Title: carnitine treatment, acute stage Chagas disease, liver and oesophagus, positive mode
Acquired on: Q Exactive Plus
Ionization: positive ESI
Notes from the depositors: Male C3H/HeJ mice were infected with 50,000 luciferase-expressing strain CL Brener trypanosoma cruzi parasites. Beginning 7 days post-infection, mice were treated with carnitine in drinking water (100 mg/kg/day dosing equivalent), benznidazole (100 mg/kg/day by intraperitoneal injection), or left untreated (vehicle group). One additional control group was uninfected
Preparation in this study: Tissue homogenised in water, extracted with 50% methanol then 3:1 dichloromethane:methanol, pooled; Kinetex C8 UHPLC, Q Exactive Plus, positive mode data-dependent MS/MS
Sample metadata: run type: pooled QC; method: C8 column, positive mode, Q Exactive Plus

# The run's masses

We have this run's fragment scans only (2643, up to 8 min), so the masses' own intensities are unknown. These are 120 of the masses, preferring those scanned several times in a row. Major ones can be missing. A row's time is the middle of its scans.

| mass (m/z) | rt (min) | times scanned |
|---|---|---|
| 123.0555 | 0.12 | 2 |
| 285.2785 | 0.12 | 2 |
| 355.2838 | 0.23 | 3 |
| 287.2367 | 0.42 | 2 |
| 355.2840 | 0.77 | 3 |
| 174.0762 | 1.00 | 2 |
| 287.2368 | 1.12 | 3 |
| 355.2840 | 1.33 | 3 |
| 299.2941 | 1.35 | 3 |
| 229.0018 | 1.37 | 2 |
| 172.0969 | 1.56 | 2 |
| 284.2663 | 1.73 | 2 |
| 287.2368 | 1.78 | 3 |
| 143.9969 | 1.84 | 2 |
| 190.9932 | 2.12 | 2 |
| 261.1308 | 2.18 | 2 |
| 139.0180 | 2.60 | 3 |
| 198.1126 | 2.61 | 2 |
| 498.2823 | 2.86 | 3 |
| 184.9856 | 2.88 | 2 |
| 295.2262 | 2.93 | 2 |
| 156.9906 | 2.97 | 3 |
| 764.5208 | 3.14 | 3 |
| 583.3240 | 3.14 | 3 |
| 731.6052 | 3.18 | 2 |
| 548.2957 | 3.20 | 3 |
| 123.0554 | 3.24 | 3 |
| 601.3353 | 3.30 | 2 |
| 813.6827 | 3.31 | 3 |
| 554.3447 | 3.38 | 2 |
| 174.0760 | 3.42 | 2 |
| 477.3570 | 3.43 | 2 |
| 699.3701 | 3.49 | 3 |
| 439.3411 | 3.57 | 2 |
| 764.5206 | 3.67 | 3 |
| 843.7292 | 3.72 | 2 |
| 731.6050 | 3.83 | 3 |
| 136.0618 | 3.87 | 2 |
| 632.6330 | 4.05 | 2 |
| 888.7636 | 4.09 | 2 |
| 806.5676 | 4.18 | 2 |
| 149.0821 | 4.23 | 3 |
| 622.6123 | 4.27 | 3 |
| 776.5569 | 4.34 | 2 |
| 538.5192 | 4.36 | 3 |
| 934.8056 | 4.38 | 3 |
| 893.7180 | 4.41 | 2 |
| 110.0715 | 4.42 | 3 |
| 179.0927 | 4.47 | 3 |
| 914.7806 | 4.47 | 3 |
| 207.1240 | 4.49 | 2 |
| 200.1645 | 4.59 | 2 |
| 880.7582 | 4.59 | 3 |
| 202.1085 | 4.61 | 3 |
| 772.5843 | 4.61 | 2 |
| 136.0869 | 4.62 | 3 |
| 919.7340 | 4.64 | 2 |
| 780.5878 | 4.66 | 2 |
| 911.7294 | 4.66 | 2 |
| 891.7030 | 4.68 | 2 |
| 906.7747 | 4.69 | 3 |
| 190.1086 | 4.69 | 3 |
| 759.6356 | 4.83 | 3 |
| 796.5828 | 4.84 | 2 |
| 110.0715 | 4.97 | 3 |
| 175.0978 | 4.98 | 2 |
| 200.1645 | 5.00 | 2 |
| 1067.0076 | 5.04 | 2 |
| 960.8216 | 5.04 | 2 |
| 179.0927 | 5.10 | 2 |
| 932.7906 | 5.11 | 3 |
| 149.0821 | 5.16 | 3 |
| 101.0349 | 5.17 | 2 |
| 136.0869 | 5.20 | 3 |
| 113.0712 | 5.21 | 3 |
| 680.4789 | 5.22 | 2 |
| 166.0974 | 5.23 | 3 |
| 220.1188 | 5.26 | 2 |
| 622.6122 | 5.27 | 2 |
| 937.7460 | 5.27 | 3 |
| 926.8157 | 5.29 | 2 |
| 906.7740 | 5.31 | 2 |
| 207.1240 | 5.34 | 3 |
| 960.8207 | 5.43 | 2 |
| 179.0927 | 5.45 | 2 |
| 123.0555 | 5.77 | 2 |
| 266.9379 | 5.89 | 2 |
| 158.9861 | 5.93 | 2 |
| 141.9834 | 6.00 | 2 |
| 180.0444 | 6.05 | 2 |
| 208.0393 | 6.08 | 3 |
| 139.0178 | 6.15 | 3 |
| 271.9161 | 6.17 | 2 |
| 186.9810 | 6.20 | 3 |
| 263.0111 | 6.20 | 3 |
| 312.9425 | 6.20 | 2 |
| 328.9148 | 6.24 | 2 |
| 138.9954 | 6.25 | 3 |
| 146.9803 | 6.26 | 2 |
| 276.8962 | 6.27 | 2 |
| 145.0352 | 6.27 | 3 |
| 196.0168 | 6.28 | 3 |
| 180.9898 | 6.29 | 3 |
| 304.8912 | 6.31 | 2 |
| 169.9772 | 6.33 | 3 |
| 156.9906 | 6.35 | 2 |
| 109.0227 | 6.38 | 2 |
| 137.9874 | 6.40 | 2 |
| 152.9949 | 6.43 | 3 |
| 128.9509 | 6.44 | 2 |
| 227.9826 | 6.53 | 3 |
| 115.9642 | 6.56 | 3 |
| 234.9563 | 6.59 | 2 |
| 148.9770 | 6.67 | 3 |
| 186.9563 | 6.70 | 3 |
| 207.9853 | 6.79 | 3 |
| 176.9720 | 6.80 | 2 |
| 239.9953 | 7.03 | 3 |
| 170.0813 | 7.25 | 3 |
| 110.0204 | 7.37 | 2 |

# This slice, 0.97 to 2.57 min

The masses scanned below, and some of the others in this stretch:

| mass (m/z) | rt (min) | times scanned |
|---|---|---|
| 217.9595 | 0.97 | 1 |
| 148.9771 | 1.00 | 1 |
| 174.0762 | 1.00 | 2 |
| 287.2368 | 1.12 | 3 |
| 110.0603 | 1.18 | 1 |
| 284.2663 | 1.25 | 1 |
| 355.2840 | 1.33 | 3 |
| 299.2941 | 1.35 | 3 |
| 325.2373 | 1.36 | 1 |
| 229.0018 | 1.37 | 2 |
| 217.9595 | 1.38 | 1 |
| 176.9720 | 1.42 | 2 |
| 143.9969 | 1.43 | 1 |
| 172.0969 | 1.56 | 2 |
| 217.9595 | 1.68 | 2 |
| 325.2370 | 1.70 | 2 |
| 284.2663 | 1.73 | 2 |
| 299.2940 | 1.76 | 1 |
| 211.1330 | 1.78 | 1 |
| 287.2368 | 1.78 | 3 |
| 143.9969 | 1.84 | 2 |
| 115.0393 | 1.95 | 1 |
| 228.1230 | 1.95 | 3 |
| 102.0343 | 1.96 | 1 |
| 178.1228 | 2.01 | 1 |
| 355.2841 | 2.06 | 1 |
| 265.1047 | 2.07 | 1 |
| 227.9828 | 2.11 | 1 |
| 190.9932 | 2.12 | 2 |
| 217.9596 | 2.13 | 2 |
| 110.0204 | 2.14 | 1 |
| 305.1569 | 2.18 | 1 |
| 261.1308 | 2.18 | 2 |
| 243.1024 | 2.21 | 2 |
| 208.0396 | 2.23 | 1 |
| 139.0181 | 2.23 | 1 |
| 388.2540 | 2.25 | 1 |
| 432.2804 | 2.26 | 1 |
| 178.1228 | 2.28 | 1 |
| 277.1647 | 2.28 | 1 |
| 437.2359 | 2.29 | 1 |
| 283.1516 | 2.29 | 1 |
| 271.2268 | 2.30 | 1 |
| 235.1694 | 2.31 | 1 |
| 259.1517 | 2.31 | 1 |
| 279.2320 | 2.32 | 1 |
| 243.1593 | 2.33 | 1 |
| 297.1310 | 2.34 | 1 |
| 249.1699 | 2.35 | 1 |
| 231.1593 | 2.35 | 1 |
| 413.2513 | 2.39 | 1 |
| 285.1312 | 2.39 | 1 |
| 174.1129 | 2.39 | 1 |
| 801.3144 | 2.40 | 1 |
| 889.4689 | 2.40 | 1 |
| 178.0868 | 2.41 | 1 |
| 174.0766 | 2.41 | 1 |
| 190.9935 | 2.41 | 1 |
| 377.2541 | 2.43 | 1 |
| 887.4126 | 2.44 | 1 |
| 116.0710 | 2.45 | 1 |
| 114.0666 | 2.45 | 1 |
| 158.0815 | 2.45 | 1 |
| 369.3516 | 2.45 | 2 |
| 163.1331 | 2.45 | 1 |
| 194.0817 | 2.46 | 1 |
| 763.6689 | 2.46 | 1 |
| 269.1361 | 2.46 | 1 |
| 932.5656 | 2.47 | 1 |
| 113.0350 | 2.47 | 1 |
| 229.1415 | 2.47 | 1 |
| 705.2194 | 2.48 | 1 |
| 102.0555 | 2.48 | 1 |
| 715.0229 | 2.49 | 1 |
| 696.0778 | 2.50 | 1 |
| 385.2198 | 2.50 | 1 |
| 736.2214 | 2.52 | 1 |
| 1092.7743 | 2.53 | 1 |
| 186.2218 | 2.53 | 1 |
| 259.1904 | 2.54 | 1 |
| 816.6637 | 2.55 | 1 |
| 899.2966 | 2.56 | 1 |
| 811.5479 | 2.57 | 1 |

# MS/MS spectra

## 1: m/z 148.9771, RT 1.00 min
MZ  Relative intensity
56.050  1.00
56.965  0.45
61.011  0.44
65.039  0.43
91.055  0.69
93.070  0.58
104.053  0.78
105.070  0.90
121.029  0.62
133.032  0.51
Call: Unassigned.

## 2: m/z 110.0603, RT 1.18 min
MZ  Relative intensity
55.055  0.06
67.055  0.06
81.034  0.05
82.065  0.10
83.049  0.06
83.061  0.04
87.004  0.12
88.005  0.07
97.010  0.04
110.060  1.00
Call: Ion C6H8NO+, likely [M+H]+ of C6H7NO; structure open. A better scan would help confirm this. Estimated probability 0.84.
Ranked candidates for C6H7NO [M+H]+:
2-aminophenol, Nc1ccccc1O 5%
2-methyl-4-oxopent-2-enenitrile, CC(=O)C=C(C)C#N 4%
3-oxocyclopentanecarbonitrile, N#CC1CCC(=O)C1 3%
none of these 88%
Peaks:
55.055 C4H7+ loss of C2HNO
67.055 C5H7+ loss of HNCO
81.034 C5H5O+ loss of CH3N
82.065 C5H8N+ loss of CO
83.049 C5H7O+ loss of HCN
110.060 C6H8NO+ precursor

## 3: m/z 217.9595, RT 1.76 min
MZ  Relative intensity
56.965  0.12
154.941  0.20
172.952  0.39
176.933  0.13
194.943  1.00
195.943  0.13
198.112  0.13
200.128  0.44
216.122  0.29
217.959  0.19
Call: Reads as inorganic or metal-containing ion. A better scan would help confirm this. Estimated probability 0.78.

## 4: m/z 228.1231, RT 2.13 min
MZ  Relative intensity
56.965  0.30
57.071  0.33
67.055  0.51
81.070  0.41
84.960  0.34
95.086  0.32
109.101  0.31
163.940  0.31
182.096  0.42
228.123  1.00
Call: The ion is C11H18NO4+. Estimated probability 0.96.
Peaks:
57.071 C4H9+
67.055 C5H7+
81.070 C6H9+
95.086 C7H11+
109.101 C8H13+
228.123 C11H18NO4+ precursor

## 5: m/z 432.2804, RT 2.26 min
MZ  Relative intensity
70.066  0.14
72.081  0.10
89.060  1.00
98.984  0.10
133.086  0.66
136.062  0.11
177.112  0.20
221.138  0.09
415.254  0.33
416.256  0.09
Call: [M+NH4]+ of C18H38O10, probably Nonaethylene glycol, OCCOCCOCCOCCOCCOCCOCCOCCOCCO. Estimated probability 0.85. Likely class: Organooxygen compounds.
Ranked candidates for C18H38O10 [M+NH4]+:
Nonaethylene glycol, OCCOCCOCCOCCOCCOCCOCCOCCOCCO 85%
none of these 15%
Peaks:
89.060 C4H9O2+ (piece *CCOCCO)
133.086 C6H13O3+ (piece *CCOCCOCCO)
177.112 C8H17O4+ (piece *CCOCCOCCOCCO)
221.138 C10H21O5+ (piece *CCOCCOCCOCCOCCO)
415.254 C18H39O10+ loss of NH3

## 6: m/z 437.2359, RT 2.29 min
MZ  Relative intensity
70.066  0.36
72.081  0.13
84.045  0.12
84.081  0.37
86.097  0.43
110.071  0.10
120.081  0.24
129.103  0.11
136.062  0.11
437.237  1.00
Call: Elutes with scan 5, and the two masses fit one molecule, C18H38O10, as [M+NH4]+ there and [M+Na]+ here. Going by this scan only: By mass alone: 136.062 C5H6N5+, 129.103 C6H13N2O+, 120.081 C8H10N+, 110.071 C5H8N3+, 86.097 C5H12N+, 84.081 C5H10N+, 84.045 C4H6NO+, 72.081 C4H10N+, 70.066 C4H8N+. Possible markers: 136.062 (protonated adenine), 120.081 (phenylalanine immonium), 110.071 (histidine immonium).

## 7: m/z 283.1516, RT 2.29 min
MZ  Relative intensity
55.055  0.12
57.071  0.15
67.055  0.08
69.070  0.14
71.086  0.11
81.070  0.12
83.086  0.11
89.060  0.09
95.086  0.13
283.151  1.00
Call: Ion formula probably C13H24NaO5+. Another ion of the same compound would help confirm this. Estimated probability 0.66.
Peaks:
55.055 C4H7+
57.071 C4H9+
67.055 C5H7+
69.070 C5H9+
71.086 C5H11+
81.070 C6H9+
83.086 C6H11+
89.060 C4H9O2+
95.086 C7H11+
283.151 C13H24NaO5+ precursor

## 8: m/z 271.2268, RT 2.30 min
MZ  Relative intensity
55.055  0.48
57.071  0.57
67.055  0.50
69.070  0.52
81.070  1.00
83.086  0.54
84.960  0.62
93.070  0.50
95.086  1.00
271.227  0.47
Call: By mass alone: 95.086 C7H11+, 83.086 C6H11+, 81.070 C6H9+, 69.070 C5H9+, 67.055 C5H7+.

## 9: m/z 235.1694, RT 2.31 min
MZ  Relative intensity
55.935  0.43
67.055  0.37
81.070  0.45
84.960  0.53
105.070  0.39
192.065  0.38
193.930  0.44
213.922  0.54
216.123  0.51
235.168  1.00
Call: By mass alone: 105.070 C8H9+, 81.070 C6H9+, 67.055 C5H7+.

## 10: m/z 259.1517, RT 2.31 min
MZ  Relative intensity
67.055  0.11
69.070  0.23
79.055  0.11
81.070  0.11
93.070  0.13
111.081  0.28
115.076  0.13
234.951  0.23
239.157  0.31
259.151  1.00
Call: By mass alone: 93.070 C7H9+, 81.070 C6H9+, 79.055 C6H7+, 69.070 C5H9+, 67.055 C5H7+.

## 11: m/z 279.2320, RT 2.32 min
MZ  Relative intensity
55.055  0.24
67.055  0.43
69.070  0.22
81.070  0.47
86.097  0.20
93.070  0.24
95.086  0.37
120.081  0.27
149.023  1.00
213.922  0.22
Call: By mass alone: 95.086 C7H11+, 93.070 C7H9+, 86.097 C5H12N+, 81.070 C6H9+, 69.070 C5H9+, 67.055 C5H7+. Possible markers: 86.097 (leucine or isoleucine immonium).

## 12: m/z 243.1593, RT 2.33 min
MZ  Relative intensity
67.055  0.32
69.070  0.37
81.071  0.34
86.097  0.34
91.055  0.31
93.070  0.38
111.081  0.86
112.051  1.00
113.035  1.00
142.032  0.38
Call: By mass alone: 111.081 C7H11O+, 93.070 C7H9+, 86.097 C5H12N+, 81.071 C6H9+, 69.070 C5H9+, 67.055 C5H7+. Possible markers: 86.097 (leucine or isoleucine immonium).

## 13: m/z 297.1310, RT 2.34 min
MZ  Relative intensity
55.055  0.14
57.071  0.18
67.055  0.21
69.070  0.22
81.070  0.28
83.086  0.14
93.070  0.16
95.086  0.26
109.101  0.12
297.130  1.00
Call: Ion formula probably C13H22NaO6+. Another ion of the same compound would help confirm this. Estimated probability 0.80.
Peaks:
55.055 C4H7+
57.071 C4H9+
67.055 C5H7+
69.070 C5H9+
81.070 C6H9+
83.086 C6H11+
93.070 C7H9+
95.086 C7H11+
109.101 C8H13+
297.130 C13H22NaO6+ precursor

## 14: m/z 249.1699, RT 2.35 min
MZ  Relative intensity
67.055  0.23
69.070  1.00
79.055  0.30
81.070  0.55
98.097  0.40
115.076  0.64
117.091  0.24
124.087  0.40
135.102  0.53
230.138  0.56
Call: Ion formula probably C12H25O5+. Estimated probability 0.63.
Peaks:
67.055 C5H7+
69.070 C5H9+
79.055 C6H7+
81.070 C6H9+
115.076 C6H11O2+
117.091 C6H13O2+
135.102 C6H15O3+

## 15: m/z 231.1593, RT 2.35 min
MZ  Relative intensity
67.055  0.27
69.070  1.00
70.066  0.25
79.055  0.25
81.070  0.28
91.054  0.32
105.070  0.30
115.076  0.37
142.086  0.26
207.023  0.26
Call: By mass alone: 115.076 C6H11O2+, 81.070 C6H9+, 70.066 C4H8N+, 69.070 C5H9+, 67.055 C5H7+. Possible markers: 70.066 (proline immonium).

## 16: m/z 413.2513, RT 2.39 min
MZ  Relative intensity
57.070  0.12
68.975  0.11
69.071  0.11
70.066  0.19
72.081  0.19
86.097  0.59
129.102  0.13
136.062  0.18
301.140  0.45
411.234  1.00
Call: By mass alone: 136.062 C5H6N5+, 129.102 C6H13N2O+, 86.097 C5H12N+, 72.081 C4H10N+, 70.066 C4H8N+, 69.071 C5H9+, 57.070 C4H9+. Possible markers: 136.062 (protonated adenine), 86.097 (leucine or isoleucine immonium), 70.066 (proline immonium).

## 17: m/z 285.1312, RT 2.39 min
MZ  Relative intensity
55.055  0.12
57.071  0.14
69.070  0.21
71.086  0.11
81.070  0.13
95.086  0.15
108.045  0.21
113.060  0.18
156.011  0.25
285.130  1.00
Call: Ion formula probably C12H22NaO6+. Another ion of the same compound would help confirm this. Estimated probability 0.76.
Peaks:
55.055 C4H7+
57.071 C4H9+
69.070 C5H9+
71.086 C5H11+
81.070 C6H9+
95.086 C7H11+
113.060 C6H9O2+
285.130 C12H22NaO6+ precursor

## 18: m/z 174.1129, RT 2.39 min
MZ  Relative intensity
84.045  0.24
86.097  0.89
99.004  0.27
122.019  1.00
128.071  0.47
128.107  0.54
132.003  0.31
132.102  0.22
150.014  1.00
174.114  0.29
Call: Ion C8H16NO3+, likely [M+H]+ of C8H15NO3; structure open. Estimated probability 0.83.
Ranked candidates for C8H15NO3 [M+H]+:
N-acetyl-l-leucine, CC(=O)NC(CC(C)C)C(=O)O 35%
N-acetyl-d-norleucine, CCCCC(NC(C)=O)C(=O)O 3%
none of these 62%
Peaks:
84.045 C4H6NO+ loss of C4H10O2
86.097 C5H12N+ loss of C3H4O3
128.071 C6H10NO2+ loss of C2H6O
128.107 C7H14NO+ loss of CH2O2
132.102 C6H14NO2+ loss of C2H2O
174.114 C8H16NO3+ precursor

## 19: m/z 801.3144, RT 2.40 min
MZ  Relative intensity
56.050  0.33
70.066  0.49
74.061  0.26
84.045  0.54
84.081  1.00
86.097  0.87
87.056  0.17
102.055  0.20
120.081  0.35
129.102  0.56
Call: By mass alone: 129.102 C6H13N2O+, 120.081 C8H10N+, 102.055 C4H8NO2+, 87.056 C3H7N2O+, 86.097 C5H12N+, 84.081 C5H10N+, 84.045 C4H6NO+, 74.061 C3H8NO+, 70.066 C4H8N+, 56.050 C3H6N+. Possible markers: 120.081 (phenylalanine immonium), 86.097 (leucine or isoleucine immonium), 84.081 (lysine or pipecolate immonium).

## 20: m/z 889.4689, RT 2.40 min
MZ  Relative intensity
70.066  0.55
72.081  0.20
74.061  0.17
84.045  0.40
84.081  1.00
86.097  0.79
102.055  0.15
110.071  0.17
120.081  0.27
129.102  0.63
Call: By mass alone: 129.102 C6H13N2O+, 120.081 C8H10N+, 110.071 C5H8N3+, 102.055 C4H8NO2+, 86.097 C5H12N+, 84.081 C5H10N+, 84.045 C4H6NO+, 74.061 C3H8NO+, 72.081 C4H10N+, 70.066 C4H8N+. Possible markers: 120.081 (phenylalanine immonium), 110.071 (histidine immonium), 86.097 (leucine or isoleucine immonium).

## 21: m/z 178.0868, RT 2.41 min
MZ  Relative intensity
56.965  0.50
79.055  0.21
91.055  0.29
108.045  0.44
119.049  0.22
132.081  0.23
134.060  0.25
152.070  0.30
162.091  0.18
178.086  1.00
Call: Mass differences fit CH2O2 to 132.081. By mass alone: 132.081 C9H10N+, 108.045 C6H6NO+, 91.055 C7H7+, 79.055 C6H7+. Possible markers: 91.055 (benzyl or tropylium).

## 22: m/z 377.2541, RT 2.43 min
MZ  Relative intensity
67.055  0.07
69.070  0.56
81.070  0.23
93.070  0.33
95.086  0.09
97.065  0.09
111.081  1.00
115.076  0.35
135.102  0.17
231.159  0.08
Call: Formula candidates: C20H33N4O3+, score 0.57; C19H37O7+, score 0.20. Top candidate: [M+H]+ of C20H32N4O3. Under C20H33N4O3+: peaks explained: 135.102 C6H15O3+, 115.076 C6H11O2+, 111.081 C7H11O+, 97.065 C6H9O+, 95.086 C7H11+, 93.070 C7H9+, 81.070 C6H9+, 69.070 C5H9+, 67.055 C5H7+.

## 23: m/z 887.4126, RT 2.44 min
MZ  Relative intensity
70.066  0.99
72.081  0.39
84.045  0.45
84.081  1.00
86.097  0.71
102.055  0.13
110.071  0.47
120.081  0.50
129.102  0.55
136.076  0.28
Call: By mass alone: 136.076 C8H10NO+, 129.102 C6H13N2O+, 120.081 C8H10N+, 110.071 C5H8N3+, 102.055 C4H8NO2+, 86.097 C5H12N+, 84.081 C5H10N+, 84.045 C4H6NO+, 72.081 C4H10N+, 70.066 C4H8N+. Possible markers: 136.076 (tyrosine immonium), 120.081 (phenylalanine immonium), 110.071 (histidine immonium).

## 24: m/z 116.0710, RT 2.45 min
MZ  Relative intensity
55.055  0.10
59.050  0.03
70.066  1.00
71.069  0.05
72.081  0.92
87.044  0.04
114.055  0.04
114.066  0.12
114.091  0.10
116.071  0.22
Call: Tentatively Proline, O=C(O)C1CCCN1 (C5H9NO2, [M+H]+). Estimated probability 0.68. Likely class: Carboxylic acids and derivatives.
Ranked candidates for C5H9NO2 [M+H]+:
Proline, O=C(O)C1CCCN1 68%
2-imino-3-methylbutanoic acid, CC(C)C(=N)C(=O)O 4%
2-(prop-1-enylamino)acetic acid, CC=CNCC(=O)O 3%
none of these 25%
Peaks:
55.055 C4H7+ loss of CH3NO2
70.066 C4H8N+ loss of CH2O2
72.081 C4H10N+ loss of CO2
87.044 C4H7O2+ loss of CH3N
116.071 C5H10NO2+ precursor

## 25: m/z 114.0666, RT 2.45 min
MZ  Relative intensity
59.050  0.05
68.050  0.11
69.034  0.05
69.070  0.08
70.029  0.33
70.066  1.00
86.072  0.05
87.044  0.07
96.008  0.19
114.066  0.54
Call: Ion formula probably C4H8N3O+.

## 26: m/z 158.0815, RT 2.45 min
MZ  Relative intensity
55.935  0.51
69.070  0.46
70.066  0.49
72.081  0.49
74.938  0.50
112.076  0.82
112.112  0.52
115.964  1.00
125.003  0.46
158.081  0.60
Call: Ion C7H12NO3+, likely [M+H]+ of C7H11NO3; structure open.

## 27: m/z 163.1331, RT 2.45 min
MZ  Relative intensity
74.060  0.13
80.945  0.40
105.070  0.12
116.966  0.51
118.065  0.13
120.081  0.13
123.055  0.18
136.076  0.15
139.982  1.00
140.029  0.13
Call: Unknown.

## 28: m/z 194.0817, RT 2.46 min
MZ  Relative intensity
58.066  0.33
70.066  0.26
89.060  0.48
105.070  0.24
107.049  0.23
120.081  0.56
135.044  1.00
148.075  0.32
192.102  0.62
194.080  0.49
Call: Ion C10H12NO3+, likely [M+H]+ of C10H11NO3; structure open. Estimated probability 0.75.
Peaks:
58.066 C3H8N+
70.066 C4H8N+
89.060 C4H9O2+
105.070 C8H9+ loss of C2H3NO3
107.049 C7H7O+ loss of C3H5NO2
120.081 C8H10N+ loss of C2H2O3
135.044 C8H7O2+ loss of C2H5NO
148.075 C9H10NO+ loss of CH2O2
194.080 C10H12NO3+ precursor

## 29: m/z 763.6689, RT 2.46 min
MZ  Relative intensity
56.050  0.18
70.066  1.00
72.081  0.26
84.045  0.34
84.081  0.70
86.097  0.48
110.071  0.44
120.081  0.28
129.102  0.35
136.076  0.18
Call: By mass alone: 136.076 C8H10NO+, 129.102 C6H13N2O+, 120.081 C8H10N+, 110.071 C5H8N3+, 86.097 C5H12N+, 84.081 C5H10N+, 84.045 C4H6NO+, 72.081 C4H10N+, 70.066 C4H8N+, 56.050 C3H6N+. Possible markers: 136.076 (tyrosine immonium), 120.081 (phenylalanine immonium), 110.071 (histidine immonium).

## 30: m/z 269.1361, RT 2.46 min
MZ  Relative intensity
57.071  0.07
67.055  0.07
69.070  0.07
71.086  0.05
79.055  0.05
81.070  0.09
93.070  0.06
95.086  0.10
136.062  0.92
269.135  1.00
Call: Ion formula probably C12H22NaO5+. The call may need more than this one scan.

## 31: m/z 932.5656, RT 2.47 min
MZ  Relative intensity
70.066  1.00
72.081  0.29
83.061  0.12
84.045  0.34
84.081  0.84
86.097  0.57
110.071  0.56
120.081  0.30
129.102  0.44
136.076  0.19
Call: By mass alone: 136.076 C8H10NO+, 129.102 C6H13N2O+, 120.081 C8H10N+, 110.071 C5H8N3+, 86.097 C5H12N+, 84.081 C5H10N+, 84.045 C4H6NO+, 83.061 C4H7N2+, 72.081 C4H10N+, 70.066 C4H8N+. Possible markers: 136.076 (tyrosine immonium), 120.081 (phenylalanine immonium), 110.071 (histidine immonium).

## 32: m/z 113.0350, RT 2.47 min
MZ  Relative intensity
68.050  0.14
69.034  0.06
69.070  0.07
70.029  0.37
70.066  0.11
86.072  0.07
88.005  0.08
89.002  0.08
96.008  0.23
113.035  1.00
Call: Tentatively Uracil, O=c1cc[nH]c(=O)[nH]1 (C4H4N2O2, [M+H]+).

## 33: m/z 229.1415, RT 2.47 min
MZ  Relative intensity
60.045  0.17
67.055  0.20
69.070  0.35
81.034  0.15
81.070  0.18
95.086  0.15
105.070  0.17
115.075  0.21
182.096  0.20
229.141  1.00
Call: Possibly a dimer of the ion at 115.075. By mass alone: 115.075 C6H11O2+.

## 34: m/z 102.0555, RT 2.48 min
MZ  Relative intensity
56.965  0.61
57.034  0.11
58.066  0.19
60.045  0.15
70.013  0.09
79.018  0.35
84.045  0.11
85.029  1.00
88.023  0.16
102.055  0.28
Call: Ion C4H8NO2+, likely [M+H]+ of C4H7NO2; structure open. Estimated probability 0.73.
Ranked candidates for C4H7NO2 [M+H]+:
Acetoacetamide, CC(=O)CC(N)=O 24%
none of these 76%
Peaks:
57.034 C3H5O+ loss of CH3NO
58.066 C3H8N+ loss of CO2
60.045 C2H6NO+ loss of C2H2O
84.045 C4H6NO+ loss of H2O
85.029 C4H5O2+ loss of NH3
102.055 C4H8NO2+ precursor

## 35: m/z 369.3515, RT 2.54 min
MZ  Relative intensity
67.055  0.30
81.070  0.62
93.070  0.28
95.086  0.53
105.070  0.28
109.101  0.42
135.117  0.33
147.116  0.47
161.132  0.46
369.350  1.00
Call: The ion is C27H45+. Estimated probability 1.00. Likely class: Steroids and steroid derivatives.
Ranked candidates:
Cholestan-3-One, CC(C)CCCC(C)C1CCC2C3CCC4CC(=O)CCC4(C)C3CCC12C as [M+H-H2O]+ 18%
5-beta-cholestan-3-beta,6-beta-diol, CC(C)CCCC(C)C1CCC2C3CC(O)C4CC(O)CCC4(C)C3CCC12C as [M+H-2H2O]+ 7%
5beta-cholestane-3alpha,7alpha-diol, CC(C)CCCC(C)C1CCC2C3C(O)CC4CC(O)CCC4(C)C3CCC12C as [M+H-2H2O]+ 6%
5alpha-Hydroxycholesterol, CC(C)CCCC(C)C1CCC2C3CCC4(O)CC(O)CCC4(C)C3CCC12C as [M+H-2H2O]+ 6%
CC(C)CCCC(C)C1CCC2C3CCC4CC(O)CC(O)C4(C)C3CCC12C as [M+H-2H2O]+ 5%
none of these 58%
Peaks:
67.055 C5H7+
81.070 C6H9+
93.070 C7H9+
95.086 C7H11+
105.070 C8H9+
109.101 C8H13+
135.117 C10H15+
147.116 C11H15+
161.132 C12H17+
369.350 C27H45+ precursor

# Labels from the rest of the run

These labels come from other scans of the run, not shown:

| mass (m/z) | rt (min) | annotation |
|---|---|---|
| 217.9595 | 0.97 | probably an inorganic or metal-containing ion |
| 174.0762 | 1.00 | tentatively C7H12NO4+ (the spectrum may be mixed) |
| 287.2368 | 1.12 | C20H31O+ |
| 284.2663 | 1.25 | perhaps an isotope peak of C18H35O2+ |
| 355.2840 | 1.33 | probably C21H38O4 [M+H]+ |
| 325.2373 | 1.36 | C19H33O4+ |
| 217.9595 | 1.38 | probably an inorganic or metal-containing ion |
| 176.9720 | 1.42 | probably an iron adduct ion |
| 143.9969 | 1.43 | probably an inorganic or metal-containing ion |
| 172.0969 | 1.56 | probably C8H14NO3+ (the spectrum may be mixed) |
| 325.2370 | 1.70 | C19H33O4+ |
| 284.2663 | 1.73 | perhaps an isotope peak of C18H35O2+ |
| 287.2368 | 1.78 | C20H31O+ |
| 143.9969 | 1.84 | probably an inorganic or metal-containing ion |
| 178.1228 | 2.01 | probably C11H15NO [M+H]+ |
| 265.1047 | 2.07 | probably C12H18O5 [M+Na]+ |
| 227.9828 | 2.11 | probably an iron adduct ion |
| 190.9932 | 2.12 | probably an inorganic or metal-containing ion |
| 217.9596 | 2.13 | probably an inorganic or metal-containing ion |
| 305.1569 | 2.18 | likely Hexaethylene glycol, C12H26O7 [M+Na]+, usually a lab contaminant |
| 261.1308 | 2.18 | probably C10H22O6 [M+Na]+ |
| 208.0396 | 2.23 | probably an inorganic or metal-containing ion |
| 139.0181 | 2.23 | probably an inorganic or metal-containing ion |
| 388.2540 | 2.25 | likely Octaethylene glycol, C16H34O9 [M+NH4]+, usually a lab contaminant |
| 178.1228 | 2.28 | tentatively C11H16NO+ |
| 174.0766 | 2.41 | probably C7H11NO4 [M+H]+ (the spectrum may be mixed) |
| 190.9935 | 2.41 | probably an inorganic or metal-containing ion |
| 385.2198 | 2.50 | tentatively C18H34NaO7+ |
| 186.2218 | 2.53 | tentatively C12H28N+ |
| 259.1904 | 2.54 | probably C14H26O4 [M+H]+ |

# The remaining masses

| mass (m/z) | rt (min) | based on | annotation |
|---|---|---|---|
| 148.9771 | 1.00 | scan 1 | unknown |
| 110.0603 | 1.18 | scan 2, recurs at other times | probably C6H7NO [M+H]+ (perhaps background, or a peak's tail) |
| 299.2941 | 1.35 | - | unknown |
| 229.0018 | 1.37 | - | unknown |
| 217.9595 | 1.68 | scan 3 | probably an inorganic or metal-containing ion |
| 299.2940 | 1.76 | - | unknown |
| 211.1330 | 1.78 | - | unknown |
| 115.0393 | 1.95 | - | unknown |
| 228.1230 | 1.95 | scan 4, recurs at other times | C11H18NO4+ (perhaps background, or a peak's tail) |
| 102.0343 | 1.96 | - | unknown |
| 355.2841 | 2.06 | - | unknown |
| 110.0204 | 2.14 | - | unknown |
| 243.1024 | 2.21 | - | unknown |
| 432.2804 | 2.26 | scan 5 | likely Nonaethylene glycol, C18H38O10 [M+NH4]+, usually a lab contaminant |
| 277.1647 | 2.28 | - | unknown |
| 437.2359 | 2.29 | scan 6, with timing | probably [M+Na]+ of the molecule that gives 432.2804 (likely Nonaethylene glycol), usually a lab contaminant |
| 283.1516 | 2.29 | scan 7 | tentatively C13H24NaO5+ |
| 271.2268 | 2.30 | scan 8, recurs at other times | unknown (perhaps background, or a peak's tail) |
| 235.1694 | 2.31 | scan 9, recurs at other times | unknown (perhaps background, or a peak's tail) |
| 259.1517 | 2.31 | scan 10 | unknown |
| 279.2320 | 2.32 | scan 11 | unknown |
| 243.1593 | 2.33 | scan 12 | unknown |
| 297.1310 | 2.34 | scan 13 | tentatively C13H22NaO6+ |
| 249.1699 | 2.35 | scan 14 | tentatively C12H25O5+ |
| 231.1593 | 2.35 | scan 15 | unknown |
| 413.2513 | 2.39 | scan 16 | unknown |
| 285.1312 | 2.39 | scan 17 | tentatively C12H22NaO6+ |
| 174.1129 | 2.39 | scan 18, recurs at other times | probably C8H15NO3 [M+H]+ (perhaps background, or a peak's tail) |
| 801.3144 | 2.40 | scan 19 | unknown |
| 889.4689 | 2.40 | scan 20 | unknown |
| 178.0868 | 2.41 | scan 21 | unknown |
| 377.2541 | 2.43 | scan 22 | unknown |
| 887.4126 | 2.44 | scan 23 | unknown |
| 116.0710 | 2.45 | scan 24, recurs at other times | tentatively Proline, C5H9NO2 [M+H]+ (perhaps background, or a peak's tail) |
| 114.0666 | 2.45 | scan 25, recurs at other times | tentatively C4H8N3O+ (perhaps background, or a peak's tail) |
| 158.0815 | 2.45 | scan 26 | probably C7H11NO3 [M+H]+ |
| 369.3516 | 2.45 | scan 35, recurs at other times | C27H45+ (perhaps background, or a peak's tail) |
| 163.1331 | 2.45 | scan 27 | unknown |
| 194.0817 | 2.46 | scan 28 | probably C10H11NO3 [M+H]+ |
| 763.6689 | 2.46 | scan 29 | unknown |
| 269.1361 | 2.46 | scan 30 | tentatively C12H22NaO5+ |
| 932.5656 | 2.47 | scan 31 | unknown |
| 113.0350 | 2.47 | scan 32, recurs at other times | tentatively Uracil, C4H4N2O2 [M+H]+ (perhaps background, or a peak's tail) |
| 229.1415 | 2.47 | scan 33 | unknown |
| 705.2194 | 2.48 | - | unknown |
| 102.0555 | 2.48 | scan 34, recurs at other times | probably C4H7NO2 [M+H]+ (perhaps background, or a peak's tail) |
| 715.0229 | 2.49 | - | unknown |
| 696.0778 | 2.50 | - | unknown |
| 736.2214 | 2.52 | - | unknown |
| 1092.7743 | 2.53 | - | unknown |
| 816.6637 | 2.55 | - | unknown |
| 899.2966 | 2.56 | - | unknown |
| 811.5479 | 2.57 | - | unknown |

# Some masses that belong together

- At 2.26 min, 2 masses probably come from one molecule, likely Nonaethylene glycol (C18H38O10), usually a lab contaminant: 432.2804 [M+NH4]+ and 437.2359 [M+Na]+.